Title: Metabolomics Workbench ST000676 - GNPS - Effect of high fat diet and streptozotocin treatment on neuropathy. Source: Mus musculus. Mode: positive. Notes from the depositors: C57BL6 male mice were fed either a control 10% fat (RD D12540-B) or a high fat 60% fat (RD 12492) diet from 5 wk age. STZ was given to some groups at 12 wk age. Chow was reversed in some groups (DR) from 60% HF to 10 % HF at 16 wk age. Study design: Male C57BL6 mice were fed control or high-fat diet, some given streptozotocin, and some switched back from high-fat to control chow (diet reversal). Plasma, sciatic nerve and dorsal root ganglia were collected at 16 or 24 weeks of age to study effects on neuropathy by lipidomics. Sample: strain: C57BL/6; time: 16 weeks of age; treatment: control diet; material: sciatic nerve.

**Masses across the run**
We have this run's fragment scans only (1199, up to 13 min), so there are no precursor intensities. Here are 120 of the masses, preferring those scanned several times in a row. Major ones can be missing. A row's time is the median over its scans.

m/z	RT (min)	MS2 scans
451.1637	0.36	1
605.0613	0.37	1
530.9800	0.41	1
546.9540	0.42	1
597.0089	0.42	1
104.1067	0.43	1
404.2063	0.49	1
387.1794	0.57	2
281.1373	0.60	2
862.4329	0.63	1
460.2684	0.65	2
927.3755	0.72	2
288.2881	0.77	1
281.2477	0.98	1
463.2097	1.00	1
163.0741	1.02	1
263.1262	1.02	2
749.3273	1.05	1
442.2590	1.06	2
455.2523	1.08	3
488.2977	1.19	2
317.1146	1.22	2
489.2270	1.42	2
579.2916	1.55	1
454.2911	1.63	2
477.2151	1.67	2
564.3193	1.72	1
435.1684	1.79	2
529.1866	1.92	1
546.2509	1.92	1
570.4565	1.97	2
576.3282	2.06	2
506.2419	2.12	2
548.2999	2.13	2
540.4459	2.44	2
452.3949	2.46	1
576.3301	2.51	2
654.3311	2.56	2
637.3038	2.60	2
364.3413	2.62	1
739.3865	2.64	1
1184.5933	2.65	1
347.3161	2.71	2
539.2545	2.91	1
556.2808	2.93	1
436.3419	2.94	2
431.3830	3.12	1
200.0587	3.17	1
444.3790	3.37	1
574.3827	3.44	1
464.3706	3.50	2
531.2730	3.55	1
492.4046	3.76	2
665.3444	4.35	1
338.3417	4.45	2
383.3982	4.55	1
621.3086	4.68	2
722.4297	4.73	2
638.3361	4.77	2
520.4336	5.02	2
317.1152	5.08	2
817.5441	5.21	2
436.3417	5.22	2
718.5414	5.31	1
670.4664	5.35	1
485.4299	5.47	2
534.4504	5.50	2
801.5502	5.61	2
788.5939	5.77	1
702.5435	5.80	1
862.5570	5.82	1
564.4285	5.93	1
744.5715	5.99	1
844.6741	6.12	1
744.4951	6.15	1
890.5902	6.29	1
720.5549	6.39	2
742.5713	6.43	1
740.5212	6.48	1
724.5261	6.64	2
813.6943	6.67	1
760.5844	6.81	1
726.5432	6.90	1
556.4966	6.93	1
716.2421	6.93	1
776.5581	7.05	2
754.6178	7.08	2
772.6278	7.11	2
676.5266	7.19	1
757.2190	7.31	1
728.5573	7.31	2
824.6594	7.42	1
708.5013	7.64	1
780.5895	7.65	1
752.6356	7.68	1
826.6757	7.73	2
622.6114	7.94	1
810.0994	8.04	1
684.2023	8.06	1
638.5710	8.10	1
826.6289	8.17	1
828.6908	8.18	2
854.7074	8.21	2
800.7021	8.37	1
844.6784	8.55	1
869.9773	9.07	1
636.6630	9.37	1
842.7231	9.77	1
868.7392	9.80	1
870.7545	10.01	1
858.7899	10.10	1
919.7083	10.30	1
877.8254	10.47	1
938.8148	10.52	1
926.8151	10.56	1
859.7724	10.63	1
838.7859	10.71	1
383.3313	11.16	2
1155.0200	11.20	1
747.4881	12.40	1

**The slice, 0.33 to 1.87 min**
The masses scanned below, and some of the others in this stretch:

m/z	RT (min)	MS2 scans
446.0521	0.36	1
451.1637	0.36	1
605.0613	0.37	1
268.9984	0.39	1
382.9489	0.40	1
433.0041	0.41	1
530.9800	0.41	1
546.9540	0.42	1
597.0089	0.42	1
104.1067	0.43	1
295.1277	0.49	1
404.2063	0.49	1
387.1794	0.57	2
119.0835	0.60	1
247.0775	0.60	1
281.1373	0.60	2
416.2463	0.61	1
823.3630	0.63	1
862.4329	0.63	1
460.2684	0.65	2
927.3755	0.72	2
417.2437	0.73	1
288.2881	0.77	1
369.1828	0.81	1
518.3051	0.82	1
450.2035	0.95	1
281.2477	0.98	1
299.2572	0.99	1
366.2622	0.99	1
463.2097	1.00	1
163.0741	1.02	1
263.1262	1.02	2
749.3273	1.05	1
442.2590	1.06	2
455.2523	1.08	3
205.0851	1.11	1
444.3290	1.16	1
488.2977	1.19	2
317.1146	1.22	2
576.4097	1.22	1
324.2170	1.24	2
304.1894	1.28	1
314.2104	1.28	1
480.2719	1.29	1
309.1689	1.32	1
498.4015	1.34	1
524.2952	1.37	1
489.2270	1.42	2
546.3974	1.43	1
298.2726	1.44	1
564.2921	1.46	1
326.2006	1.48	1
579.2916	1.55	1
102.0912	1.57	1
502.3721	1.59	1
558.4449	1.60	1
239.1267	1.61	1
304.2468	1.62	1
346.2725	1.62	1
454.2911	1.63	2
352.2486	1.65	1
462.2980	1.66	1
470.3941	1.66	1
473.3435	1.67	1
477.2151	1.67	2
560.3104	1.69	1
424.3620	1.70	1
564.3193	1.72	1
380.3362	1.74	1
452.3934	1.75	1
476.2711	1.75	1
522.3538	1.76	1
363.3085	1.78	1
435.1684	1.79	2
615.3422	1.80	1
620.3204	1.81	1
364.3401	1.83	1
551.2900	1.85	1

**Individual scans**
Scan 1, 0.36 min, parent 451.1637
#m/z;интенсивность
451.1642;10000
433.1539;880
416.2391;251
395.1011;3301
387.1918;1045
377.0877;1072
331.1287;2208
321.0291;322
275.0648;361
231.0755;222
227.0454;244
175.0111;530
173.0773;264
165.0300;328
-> Formula candidates: C21H28N2O7P+, score 0.31. Mass differences fit H2O to 433.1539, C4H8 to 395.1011.

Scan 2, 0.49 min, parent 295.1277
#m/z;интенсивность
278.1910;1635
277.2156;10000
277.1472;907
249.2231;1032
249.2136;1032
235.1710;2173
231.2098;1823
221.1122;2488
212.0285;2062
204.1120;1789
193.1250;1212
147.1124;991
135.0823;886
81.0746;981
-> Ion formula probably C14H19N2O5+. The call may need more than this one scan.

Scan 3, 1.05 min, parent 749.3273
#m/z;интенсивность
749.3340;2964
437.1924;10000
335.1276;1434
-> Formula candidates: C38H54O13P+, score 0.12.

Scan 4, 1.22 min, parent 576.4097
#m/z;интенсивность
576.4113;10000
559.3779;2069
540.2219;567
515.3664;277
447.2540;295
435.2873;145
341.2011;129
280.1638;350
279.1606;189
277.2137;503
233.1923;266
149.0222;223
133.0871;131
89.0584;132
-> The ion is C30H58NO9+. A better scan would help confirm this.

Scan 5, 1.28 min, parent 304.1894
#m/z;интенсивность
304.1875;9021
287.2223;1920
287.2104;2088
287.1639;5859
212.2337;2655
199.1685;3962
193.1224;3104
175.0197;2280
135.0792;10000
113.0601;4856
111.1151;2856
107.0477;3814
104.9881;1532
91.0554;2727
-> Ion formula probably C18H26NO3+. Estimated probability 0.59.
Candidates for C18H22O3 [M+NH4]+, with the chance of each: 18% 4-[2-[4-(2-hydroxypropoxy)phenyl]propan-2-yl]phenol, CC(O)COc1ccc(C(C)(C)c2ccc(O)cc2)cc1; 82% something else
Assigned peaks: 304.1875 C18H26NO3+ (precursor); 287.1639 C18H23O3+ (NH3 lost); 199.1685 C12H23O2+; 193.1224 C12H17O2+; 135.0792 C9H11O+; 113.0601 C6H9O2+

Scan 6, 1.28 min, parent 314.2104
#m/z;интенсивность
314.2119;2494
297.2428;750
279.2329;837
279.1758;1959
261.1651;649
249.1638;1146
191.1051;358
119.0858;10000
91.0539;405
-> Ion formula probably C20H28NO2+. A better scan would help confirm this. Estimated probability 0.80.
Assigned peaks: 314.2119 C20H28NO2+ (precursor); 249.1638 C19H21+; 119.0858 C9H11+; 91.0539 C7H7+

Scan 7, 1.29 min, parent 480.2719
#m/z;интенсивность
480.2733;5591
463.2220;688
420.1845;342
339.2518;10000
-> The ion is C22H43NO8P+. A better scan would help confirm this. Estimated probability 0.94.
Assigned peaks: 480.2733 C22H43NO8P+ (precursor); 339.2518 C20H35O4+

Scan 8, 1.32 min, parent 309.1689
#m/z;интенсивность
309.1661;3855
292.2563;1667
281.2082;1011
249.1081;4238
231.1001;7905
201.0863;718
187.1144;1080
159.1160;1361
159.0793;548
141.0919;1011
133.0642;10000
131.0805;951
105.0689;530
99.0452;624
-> Ion formula probably C17H25O5+. A better scan would help confirm this. Estimated probability 0.70.
Assigned peaks: 309.1661 C17H25O5+ (precursor); 231.1001 C14H15O3+; 159.1160 C12H15+; 159.0793 C11H11O+; 133.0642 C9H9O+; 105.0689 C8H9+

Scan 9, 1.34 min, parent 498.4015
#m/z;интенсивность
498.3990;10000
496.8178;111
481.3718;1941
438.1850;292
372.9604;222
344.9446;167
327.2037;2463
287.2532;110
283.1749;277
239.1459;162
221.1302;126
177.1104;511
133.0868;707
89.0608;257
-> Ion formula probably C25H56NO8+. A better scan would help confirm this.

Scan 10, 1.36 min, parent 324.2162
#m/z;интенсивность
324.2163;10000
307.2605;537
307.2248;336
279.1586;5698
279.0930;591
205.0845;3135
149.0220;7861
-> The ion is C18H30NO4+. A better scan would help confirm this. Estimated probability 0.96.
Assigned peaks: 324.2163 C18H30NO4+ (precursor); 279.1586 C16H23O4+ (C2H7N lost); 149.0220 C8H5O3+

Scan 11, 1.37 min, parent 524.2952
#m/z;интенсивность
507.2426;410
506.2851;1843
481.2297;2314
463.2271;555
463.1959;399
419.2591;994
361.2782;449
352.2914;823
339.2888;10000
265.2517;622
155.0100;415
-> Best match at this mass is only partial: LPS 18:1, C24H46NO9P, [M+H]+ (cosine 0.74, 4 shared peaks). Mass differences fit H2O to 506.2851.

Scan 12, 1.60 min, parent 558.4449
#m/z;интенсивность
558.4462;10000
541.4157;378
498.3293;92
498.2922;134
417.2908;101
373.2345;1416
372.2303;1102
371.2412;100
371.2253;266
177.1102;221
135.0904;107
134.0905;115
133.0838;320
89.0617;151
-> Ion formula probably C28H62NO9+. The selected precursor is its M+2 isotope peak.

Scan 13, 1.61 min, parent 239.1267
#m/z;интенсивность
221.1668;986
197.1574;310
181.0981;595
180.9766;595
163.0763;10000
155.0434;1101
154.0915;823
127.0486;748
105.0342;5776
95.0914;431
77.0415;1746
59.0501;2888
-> The ion is C13H19O4+. A better scan would help confirm this.

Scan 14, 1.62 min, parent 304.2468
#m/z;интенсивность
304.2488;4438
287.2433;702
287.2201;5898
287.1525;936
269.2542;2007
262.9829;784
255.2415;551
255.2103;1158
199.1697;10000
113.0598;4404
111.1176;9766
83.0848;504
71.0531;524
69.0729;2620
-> [M+NH4]+ of C16H30O4, probably 2,2,4-Trimethyl-1,3-pentadienol diisobutyrate, CC(C)C(=O)OCC(C)(C)C(OC(=O)C(C)C)C(C)C. Estimated probability 0.85.
Candidates for C16H30O4 [M+NH4]+, with the chance of each: 85% 2,2,4-Trimethyl-1,3-pentadienol diisobutyrate, CC(C)C(=O)OCC(C)(C)C(OC(=O)C(C)C)C(C)C; 15% something else
Assigned peaks: 304.2488 C16H34NO4+ (precursor); 287.2201 C16H31O4+ (NH3 lost); 199.1697 C12H23O2+; 113.0598 C6H9O2+; 111.1176 C8H15+; 83.0848 C6H11+

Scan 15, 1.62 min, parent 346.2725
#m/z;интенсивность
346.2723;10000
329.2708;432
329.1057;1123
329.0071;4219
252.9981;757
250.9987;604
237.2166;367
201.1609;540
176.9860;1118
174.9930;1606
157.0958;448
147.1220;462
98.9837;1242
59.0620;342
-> Ion formula probably C22H36NO2+. A better scan would help confirm this.

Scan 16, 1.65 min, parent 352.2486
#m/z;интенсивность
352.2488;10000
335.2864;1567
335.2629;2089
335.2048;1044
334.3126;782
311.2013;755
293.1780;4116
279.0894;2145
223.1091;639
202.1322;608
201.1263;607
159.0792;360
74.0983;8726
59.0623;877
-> The ion is C20H34NO4+. A better scan would help confirm this.

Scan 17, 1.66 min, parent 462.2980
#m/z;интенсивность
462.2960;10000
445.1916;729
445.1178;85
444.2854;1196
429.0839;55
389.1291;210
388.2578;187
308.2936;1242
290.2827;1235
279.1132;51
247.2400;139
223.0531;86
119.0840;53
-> Formula candidates: C23H45NO6P+, score 0.81; C25H40N3O5+, score 0.13. Top candidate: [M+H]+ of C23H44NO6P. Under C23H45NO6P+: assigned product ions: 444.2854 C23H43NO5P+, 388.2578 C20H39NO4P+, 308.2936 C20H38NO+, 290.2827 C20H36N+, 247.2400 C18H31+. Mass differences fit H2O to 444.2854.

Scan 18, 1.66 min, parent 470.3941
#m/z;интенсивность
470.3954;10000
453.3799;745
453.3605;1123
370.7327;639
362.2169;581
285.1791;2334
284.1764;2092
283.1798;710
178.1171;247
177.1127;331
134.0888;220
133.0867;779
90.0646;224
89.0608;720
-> Ion formula probably C24H54NO7+. The selected precursor is its M+2 isotope peak.

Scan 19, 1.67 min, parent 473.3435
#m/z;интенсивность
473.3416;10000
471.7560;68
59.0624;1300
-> The ion is C24H50NaO7+. This ion alone may not settle the call.

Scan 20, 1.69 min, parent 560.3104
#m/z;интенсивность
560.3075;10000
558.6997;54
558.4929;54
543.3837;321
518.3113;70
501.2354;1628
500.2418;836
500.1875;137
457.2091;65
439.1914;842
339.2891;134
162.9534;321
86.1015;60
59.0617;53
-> Ion formula probably C26H52KNO7P+. A better scan would help confirm this.

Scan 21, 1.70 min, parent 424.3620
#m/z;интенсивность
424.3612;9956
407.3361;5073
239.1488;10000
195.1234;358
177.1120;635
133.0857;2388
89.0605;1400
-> [M+NH4]+ of C22H46O6; probably Laureth-5, CCCCCCCCCCCCOCCOCCOCCOCCOCCO or a near isomer. Estimated probability 0.78. Class: Organooxygen compounds.
Assigned peaks: 424.3612 C22H50NO6+ (precursor); 407.3361 C22H47O6+ (NH3 lost); 239.1488 C10H23O6+

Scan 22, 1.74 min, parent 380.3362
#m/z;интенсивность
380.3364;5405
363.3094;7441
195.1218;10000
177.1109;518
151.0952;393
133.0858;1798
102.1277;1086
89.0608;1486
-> [M+NH4]+ of C20H42O5; probably 3,6,9,12-Tetraoxatetracosan-1-ol, CCCCCCCCCCCCOCCOCCOCCOCCO or a near isomer. Estimated probability 0.79. Class: Organooxygen compounds.
Assigned peaks: 380.3364 C20H46NO5+ (precursor); 363.3094 C20H43O5+ (NH3 lost); 195.1218 C8H19O5+

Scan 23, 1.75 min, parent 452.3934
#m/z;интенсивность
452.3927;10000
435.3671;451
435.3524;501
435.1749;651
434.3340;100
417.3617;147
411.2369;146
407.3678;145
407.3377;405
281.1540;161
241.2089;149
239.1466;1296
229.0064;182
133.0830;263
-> C24H54NO6+; most likely C24H50O6 as [M+NH4]+. No structure assigned.

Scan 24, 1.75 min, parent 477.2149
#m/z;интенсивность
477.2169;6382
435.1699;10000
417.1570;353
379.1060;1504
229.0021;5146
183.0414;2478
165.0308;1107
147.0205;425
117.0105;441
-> Ion formula probably C22H39O7P2+. Estimated probability 0.74.
Assigned peaks: 477.2169 C22H39O7P2+ (precursor); 435.1699 C19H33O7P2+ (C3H6 lost); 379.1060 C15H25O7P2+ (C7H14 lost); 229.0021 C5H11O6P2+; 165.0308 C5H10O4P+; 147.0205 C5H8O3P+

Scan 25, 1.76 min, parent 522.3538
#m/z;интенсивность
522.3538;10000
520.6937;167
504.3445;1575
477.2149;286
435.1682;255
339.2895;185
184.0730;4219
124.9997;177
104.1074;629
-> Fragments are those of a lysophosphatidylcholine. Mass fits LPC 18:1, C26H52NO7P, as [M+H]+.
Assigned peaks: 522.3538 C26H53NO7P+ (precursor); 504.3445 C26H51NO6P+ (H2O lost); 339.2895 C21H39O3+; 184.0730 C5H15NO4P+; 124.9997 C2H6O4P+; 104.1074 C5H14NO+

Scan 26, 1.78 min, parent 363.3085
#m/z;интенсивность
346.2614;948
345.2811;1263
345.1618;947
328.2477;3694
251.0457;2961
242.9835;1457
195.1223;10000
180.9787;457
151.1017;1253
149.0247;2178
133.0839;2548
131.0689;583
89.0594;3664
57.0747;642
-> Appears at about the same time as scan 22, and together they fit one molecule, C20H42O5, as [M+NH4]+ there and [M+H]+ here. The ion is then C20H43O5+.

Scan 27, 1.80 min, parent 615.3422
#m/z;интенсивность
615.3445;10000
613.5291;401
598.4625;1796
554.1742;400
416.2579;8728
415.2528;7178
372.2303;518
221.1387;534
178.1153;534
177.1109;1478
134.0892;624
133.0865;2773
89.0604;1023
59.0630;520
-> Small ions: 133.0865 C6H13O3+, 89.0604 C4H9O2+. Possible markers: 133.0865 (polyethylene glycol unit).

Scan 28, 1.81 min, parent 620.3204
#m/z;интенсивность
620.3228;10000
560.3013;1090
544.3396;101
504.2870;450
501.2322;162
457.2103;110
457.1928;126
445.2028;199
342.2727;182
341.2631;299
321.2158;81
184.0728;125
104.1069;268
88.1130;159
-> Mass differences fit C2H4O2 to 560.3013. Small ions: 104.1069 C5H14NO+. Possible markers: 104.1069 (choline).

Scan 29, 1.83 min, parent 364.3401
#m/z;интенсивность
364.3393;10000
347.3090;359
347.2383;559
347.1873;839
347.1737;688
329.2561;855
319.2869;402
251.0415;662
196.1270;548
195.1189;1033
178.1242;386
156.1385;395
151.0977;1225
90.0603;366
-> Small ions: 156.1385 C9H18NO+.

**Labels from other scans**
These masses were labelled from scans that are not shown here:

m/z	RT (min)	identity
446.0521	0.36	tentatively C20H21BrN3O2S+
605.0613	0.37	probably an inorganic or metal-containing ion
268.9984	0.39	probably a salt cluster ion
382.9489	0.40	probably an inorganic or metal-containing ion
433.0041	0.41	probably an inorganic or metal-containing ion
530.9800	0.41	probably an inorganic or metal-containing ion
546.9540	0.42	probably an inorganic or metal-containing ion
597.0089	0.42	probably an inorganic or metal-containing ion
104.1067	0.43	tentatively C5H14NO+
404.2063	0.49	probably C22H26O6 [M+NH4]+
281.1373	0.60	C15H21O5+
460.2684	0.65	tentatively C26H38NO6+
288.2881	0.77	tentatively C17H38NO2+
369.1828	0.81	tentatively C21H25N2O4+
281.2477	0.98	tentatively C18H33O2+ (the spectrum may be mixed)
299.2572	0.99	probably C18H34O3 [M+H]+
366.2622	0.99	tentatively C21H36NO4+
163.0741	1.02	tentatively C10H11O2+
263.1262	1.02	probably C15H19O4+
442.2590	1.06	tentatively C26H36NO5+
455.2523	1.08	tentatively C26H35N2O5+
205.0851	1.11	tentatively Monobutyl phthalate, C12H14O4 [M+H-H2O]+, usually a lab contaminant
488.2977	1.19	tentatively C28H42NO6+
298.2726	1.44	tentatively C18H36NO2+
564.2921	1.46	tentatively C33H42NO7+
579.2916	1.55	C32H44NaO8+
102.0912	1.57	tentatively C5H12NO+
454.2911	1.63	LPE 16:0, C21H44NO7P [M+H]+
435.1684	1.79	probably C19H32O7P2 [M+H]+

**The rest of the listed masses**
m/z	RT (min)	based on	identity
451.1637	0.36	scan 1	unlabelled
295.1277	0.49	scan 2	tentatively C14H19N2O5+
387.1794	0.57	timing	probably [M+H]+ of the molecule that gives 404.2063 (C22H26O6)
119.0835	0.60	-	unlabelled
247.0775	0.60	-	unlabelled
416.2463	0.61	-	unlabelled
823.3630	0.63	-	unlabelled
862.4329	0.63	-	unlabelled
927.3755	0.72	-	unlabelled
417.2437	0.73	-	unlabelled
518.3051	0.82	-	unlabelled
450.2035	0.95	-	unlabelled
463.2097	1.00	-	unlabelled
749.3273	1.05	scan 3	unlabelled
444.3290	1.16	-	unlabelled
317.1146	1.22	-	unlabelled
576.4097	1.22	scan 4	probably C30H58NO9+
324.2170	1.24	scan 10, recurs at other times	probably C18H30NO4+ (perhaps background, or a peak's tail)
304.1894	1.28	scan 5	tentatively C18H26NO3+
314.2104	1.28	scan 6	tentatively C20H28NO2+
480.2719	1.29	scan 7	probably C22H43NO8P+
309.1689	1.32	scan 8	tentatively C17H25O5+
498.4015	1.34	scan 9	tentatively C25H56NO8+
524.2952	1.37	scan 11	unlabelled
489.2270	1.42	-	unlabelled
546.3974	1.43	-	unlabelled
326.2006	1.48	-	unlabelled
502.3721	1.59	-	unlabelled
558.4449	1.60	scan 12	perhaps an isotope peak of C28H62NO9+
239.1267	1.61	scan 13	probably C13H19O4+
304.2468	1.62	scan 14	likely 2,2,4-Trimethyl-1,3-pentadienol diisobutyrate, C16H30O4 [M+NH4]+, usually a lab contaminant
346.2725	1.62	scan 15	tentatively C22H36NO2+
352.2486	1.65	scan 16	probably C20H34NO4+
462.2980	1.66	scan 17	unlabelled
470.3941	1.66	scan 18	perhaps an isotope peak of C24H54NO7+
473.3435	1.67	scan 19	probably C24H50NaO7+
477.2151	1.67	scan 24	tentatively C22H39O7P2+
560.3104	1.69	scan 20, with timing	probably [M+K]+ of the molecule that gives 522.3538 (LPC 18:1)
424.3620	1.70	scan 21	likely Laureth-5 or an isomer, C22H46O6 [M+NH4]+, usually a lab contaminant
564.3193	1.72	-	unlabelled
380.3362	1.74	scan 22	likely 3,6,9,12-Tetraoxatetracosan-1-ol or an isomer, C20H42O5 [M+NH4]+, usually a lab contaminant
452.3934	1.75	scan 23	probably C24H50O6 [M+NH4]+
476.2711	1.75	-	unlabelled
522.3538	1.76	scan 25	LPC 18:1, C26H52NO7P [M+H]+
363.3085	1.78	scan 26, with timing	probably [M+H]+ of the molecule that gives 380.3362 (likely 3,6,9,12-Tetraoxatetracosan-1-ol or an isomer), usually a lab contaminant
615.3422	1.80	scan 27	unlabelled
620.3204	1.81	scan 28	unlabelled
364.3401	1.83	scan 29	unlabelled
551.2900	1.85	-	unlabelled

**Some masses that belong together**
- At 0.49 min, 2 masses probably come from one molecule, C22H26O6: 404.2063 [M+NH4]+ and 387.1794 [M+H]+.
- At 1.74 min, 2 masses probably come from one molecule, likely 3,6,9,12-Tetraoxatetracosan-1-ol or an isomer (C20H42O5), usually a lab contaminant: 380.3362 [M+NH4]+ and 363.3085 [M+H]+.
- At 1.76 min, 2 masses probably come from one molecule, LPC 18:1 (C26H52NO7P): 522.3538 [M+H]+ and 560.3104 [M+K]+.